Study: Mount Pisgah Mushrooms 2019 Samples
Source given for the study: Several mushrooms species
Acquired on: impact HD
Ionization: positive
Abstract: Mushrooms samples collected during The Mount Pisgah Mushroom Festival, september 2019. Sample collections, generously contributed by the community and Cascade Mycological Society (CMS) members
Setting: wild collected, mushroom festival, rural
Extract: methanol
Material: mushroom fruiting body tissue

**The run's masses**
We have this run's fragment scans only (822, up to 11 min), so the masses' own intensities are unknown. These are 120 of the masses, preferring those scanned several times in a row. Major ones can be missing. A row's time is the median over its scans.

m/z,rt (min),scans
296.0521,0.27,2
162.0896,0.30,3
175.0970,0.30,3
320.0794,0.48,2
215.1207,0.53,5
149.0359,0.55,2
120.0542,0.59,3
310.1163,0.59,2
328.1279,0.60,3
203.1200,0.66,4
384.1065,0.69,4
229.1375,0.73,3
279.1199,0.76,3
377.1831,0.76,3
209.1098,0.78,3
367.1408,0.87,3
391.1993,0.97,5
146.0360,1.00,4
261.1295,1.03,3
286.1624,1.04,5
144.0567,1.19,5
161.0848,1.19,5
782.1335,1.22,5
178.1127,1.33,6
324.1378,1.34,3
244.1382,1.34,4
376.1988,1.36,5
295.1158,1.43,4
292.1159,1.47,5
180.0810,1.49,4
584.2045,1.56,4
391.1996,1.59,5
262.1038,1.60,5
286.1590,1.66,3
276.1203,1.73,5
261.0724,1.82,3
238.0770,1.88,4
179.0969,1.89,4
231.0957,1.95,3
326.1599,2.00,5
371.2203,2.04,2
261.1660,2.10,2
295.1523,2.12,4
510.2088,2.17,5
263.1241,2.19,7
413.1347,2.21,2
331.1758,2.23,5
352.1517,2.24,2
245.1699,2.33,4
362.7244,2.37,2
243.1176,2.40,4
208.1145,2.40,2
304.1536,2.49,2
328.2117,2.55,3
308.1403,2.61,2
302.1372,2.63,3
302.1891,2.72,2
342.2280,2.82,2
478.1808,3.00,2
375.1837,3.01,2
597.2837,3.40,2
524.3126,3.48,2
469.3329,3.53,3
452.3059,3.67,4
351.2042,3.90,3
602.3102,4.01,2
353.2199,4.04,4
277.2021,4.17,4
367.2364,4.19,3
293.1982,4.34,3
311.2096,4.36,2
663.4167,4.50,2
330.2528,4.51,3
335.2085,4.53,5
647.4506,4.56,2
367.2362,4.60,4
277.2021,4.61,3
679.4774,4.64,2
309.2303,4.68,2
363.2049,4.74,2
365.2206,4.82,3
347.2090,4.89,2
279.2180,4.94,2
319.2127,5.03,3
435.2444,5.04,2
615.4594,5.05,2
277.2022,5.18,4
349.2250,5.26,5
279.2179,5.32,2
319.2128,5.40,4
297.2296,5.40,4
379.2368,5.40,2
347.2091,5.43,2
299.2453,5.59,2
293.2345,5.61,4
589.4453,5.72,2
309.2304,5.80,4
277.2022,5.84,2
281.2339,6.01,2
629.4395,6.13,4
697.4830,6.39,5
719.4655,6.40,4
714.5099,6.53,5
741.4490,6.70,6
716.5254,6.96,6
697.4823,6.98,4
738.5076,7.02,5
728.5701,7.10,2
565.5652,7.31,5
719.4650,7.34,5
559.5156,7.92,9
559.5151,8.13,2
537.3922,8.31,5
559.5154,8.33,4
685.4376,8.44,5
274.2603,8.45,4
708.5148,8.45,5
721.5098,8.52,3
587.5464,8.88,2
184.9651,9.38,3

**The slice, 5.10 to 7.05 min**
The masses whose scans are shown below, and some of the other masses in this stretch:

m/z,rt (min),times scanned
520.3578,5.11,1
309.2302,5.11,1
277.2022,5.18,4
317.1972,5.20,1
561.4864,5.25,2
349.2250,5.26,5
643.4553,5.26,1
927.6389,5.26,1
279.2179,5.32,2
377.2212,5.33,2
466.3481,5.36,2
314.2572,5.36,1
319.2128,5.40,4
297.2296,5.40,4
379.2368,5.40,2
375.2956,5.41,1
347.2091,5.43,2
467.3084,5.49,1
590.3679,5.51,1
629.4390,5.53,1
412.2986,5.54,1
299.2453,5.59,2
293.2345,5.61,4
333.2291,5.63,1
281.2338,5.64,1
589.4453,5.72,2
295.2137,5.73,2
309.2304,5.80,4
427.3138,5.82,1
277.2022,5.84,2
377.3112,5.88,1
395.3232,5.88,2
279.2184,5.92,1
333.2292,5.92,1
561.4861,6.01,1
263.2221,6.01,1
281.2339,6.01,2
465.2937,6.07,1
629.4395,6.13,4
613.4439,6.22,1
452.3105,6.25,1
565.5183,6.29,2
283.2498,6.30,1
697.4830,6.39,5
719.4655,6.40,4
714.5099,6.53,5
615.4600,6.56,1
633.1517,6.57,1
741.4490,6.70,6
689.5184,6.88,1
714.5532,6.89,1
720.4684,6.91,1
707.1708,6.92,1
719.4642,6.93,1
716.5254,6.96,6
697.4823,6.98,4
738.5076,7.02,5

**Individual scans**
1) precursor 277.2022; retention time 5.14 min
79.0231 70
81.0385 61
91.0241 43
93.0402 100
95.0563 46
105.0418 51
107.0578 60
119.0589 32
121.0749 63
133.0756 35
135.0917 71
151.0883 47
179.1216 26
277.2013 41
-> Small ions: 135.0917 C8H11N2+, 133.0756 C8H9N2+.

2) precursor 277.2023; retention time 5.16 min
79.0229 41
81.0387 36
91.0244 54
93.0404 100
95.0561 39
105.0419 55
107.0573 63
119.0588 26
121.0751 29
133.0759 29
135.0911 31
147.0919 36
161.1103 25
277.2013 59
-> Small ions: 147.0919 C9H11N2+, 135.0911 C8H11N2+, 133.0759 C8H9N2+.

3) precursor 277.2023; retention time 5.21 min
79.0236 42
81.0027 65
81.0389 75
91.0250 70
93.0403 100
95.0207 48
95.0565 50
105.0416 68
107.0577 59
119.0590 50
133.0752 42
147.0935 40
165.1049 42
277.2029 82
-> Small ions: 133.0752 C8H9N2+.

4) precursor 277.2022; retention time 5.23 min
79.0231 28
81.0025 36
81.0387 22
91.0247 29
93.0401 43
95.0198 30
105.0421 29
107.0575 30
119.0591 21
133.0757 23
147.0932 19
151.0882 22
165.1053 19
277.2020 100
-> Small ions: 133.0757 C8H9N2+.

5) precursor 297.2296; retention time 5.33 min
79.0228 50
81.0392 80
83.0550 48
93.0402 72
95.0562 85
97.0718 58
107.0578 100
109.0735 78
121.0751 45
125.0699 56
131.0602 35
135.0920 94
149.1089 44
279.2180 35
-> Precursor loses H2O to 279.2180. Small ions: 135.0920 C8H11N2+, 121.0751 C7H9N2+.

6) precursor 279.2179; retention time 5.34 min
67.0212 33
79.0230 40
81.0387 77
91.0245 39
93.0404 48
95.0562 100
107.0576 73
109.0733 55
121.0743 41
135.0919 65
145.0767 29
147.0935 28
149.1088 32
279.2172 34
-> Small ions: 135.0919 C8H11N2+.

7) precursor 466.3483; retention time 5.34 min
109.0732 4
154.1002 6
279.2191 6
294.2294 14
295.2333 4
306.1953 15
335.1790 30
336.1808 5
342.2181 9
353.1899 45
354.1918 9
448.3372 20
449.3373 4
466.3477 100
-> Precursor loses H2O to 448.3372.

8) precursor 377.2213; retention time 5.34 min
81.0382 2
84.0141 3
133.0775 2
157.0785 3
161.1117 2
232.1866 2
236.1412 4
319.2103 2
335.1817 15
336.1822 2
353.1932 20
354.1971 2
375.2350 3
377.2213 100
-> Best ion formula, uncertain: C22H30N2NaO2+. Another ion of the same compound would help confirm this.

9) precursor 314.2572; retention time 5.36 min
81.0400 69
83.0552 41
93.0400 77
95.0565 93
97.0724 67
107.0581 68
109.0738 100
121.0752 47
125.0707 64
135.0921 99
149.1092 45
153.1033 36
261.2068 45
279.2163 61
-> Small ions: 135.0921 C8H11N2+, 121.0752 C7H9N2+.

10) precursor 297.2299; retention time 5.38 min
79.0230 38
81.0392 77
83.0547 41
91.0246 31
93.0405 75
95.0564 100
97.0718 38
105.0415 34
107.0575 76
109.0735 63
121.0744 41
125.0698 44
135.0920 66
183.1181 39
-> Small ions: 135.0920 C8H11N2+.

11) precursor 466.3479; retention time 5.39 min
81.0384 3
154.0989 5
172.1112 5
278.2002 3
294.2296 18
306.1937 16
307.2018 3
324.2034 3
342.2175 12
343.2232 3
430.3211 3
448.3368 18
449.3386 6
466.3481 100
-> Precursor loses H2O to 448.3368. Small ions: 172.1112 C12H14N+.

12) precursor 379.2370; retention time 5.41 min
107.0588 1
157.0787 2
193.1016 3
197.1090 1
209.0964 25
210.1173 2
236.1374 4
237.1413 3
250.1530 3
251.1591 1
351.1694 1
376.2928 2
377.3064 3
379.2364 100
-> Best ion formula, uncertain: C22H32N2NaO2+. Another ion of the same compound would help confirm this.

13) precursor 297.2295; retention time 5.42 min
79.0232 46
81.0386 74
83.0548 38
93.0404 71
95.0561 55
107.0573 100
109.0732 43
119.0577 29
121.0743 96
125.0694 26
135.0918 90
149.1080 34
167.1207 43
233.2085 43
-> Small ions: 135.0918 C8H11N2+.

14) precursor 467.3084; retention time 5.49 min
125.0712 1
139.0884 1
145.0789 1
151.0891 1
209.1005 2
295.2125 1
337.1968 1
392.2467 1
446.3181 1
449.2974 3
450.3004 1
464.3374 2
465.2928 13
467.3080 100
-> Precursor loses H2O to 449.2974. Small ions: 125.0712 C6H9N2O+.

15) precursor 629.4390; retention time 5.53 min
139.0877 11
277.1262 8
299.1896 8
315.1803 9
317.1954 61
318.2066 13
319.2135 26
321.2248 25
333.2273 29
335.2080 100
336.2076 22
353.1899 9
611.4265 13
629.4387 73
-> Precursor loses H2O to 611.4265.

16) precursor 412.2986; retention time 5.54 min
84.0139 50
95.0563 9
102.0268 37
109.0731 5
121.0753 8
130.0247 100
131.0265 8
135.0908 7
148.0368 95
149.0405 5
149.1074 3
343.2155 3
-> Small ions: 135.0908 C8H11N2+, 121.0753 C7H9N2+.

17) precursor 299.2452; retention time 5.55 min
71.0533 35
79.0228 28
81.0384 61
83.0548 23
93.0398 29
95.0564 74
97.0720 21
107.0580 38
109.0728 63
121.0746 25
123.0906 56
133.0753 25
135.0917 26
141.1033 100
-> Small ions: 135.0917 C8H11N2+.

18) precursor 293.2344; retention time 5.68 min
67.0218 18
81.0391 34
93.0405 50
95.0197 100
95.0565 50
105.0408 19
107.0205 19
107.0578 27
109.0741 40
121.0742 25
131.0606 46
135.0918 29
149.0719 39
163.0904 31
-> Small ions: 135.0918 C8H11N2+.

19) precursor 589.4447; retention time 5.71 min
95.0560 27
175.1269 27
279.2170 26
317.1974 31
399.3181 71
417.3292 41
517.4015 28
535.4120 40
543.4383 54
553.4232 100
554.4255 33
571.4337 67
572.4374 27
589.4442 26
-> Precursor loses H2O to 571.4337, 2 H2O to 553.4232, CH2O2 to 543.4383, 3 H2O to 535.4120.

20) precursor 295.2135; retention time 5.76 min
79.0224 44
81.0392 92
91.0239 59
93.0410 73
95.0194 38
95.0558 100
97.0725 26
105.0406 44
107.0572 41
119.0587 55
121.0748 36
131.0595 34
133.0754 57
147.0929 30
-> Small ions: 133.0754 C8H9N2+.

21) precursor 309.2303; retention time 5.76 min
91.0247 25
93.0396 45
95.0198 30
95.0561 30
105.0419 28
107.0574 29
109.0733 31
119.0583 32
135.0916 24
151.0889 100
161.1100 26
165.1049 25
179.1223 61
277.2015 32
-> Small ions: 135.0916 C8H11N2+.

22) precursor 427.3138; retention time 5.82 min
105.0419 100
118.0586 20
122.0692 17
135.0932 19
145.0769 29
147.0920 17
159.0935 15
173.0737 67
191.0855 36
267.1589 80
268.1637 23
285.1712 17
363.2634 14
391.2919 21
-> Precursor loses 2 H2O to 391.2919. Small ions: 147.0920 C9H11N2+.

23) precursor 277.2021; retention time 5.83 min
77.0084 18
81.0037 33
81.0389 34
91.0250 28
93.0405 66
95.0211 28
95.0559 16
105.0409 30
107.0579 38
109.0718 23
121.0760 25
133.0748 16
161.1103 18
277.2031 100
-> Small ions: 121.0760 C7H9N2+.

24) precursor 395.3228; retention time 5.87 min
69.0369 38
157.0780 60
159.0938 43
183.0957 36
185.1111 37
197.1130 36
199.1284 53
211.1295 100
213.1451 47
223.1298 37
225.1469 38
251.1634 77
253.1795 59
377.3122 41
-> Precursor loses H2O to 377.3122.

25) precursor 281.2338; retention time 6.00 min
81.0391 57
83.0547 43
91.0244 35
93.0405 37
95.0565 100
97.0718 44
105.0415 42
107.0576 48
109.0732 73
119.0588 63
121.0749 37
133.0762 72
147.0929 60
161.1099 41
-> No confident match or formula.

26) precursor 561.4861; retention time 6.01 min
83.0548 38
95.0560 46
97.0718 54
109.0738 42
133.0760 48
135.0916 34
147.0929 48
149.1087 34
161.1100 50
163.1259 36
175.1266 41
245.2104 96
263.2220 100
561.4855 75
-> Small ions: 135.0916 C8H11N2+, 133.0760 C8H9N2+.

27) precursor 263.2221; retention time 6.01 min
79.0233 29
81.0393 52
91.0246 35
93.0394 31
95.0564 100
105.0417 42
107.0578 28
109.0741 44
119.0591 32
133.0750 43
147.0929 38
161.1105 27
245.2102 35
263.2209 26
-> Best ion formula, uncertain: C14H31O4+. Possibly formed in the source. Much of the strong signal is not assigned to this ion.

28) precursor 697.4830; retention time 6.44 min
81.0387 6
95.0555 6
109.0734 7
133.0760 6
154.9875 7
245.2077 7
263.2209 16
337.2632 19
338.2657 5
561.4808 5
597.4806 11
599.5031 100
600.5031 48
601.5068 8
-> Ion C39H70O8P+, likely [M+H]+ of C39H69O8P; structure open. Likely class: Glycerophospholipids.

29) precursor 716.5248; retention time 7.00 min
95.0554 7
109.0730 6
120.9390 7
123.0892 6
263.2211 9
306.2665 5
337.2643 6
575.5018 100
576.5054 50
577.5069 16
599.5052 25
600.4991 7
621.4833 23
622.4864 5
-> Peaks explained: 621.4833 C34H70O7P+, 600.4991 C38H66NO4+, 575.5018 C37H67O4+, 263.2211 C14H31O4+. PE 34:2, C39H74NO8P, [M+H]+; phosphatidylethanolamine by its class-specific fragments. Sum composition; the individual chains are not resolved.

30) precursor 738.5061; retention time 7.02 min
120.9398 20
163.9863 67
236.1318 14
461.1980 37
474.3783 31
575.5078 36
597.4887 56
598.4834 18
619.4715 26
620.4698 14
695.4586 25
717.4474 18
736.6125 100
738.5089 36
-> Comes out with scan 29, and the two masses fit one molecule, C39H74NO8P, as [M+H]+ there and [M+Na]+ here. Without that clue: Fragments: 619.4715 C34H68O7P+, 597.4887 C39H65O4+. Level 3: PE 36:5 | C41H72NO8P | [M+H]+. Sum composition; the individual chains are not resolved.

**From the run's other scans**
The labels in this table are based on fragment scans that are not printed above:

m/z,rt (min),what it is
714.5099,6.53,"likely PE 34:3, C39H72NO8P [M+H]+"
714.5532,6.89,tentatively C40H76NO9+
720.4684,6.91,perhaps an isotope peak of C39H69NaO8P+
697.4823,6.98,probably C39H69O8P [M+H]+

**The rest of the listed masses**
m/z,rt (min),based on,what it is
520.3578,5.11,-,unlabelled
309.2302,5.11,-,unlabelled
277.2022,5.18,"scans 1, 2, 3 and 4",unlabelled
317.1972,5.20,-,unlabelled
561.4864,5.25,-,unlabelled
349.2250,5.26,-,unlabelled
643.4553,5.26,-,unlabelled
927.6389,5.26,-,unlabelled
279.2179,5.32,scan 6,unlabelled
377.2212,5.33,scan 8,tentatively C22H30N2NaO2+
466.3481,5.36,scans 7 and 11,unlabelled
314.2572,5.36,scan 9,unlabelled
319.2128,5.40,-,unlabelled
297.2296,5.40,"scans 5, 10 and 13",unlabelled
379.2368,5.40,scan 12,tentatively C22H32N2NaO2+
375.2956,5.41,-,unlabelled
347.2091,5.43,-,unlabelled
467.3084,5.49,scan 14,unlabelled
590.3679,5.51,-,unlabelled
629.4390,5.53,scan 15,unlabelled
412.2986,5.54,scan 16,unlabelled
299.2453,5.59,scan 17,unlabelled
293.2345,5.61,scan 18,unlabelled
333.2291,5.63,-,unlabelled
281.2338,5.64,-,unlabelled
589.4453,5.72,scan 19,unlabelled
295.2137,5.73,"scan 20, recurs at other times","unlabelled (perhaps background, or a peak's tail)"
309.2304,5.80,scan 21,unlabelled
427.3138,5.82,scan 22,unlabelled
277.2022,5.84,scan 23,unlabelled
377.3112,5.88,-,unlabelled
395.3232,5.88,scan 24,unlabelled
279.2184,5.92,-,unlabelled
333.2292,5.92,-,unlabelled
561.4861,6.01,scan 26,unlabelled
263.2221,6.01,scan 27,tentatively C14H31O4+ (the spectrum may be mixed)
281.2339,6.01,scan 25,unlabelled
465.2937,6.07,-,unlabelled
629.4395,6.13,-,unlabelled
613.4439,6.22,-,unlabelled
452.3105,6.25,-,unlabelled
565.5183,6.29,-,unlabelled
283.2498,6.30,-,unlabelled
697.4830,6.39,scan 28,probably C39H69O8P [M+H]+
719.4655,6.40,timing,probably [M+Na]+ of the molecule that gives 697.4830 (C39H69O8P)
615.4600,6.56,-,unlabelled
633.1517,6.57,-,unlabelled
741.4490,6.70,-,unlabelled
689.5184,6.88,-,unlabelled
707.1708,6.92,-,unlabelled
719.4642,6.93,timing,probably [M+Na]+ of the molecule that gives 697.4823 (C39H69O8P)
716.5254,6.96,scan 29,"PE 34:2, C39H74NO8P [M+H]+"
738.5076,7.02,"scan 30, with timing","PE 36:5, C41H72NO8P [M+H]+, though it may just be [M+Na]+ of the molecule that gives 716.5254 (PE 34:2)"

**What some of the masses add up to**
- At 6.39 min, 2 masses probably come from one molecule, C39H69O8P: 697.4830 [M+H]+ and 719.4655 [M+Na]+.
- At 6.98 min, 2 masses probably come from one molecule, C39H69O8P: 697.4823 [M+H]+ and 719.4642 [M+Na]+.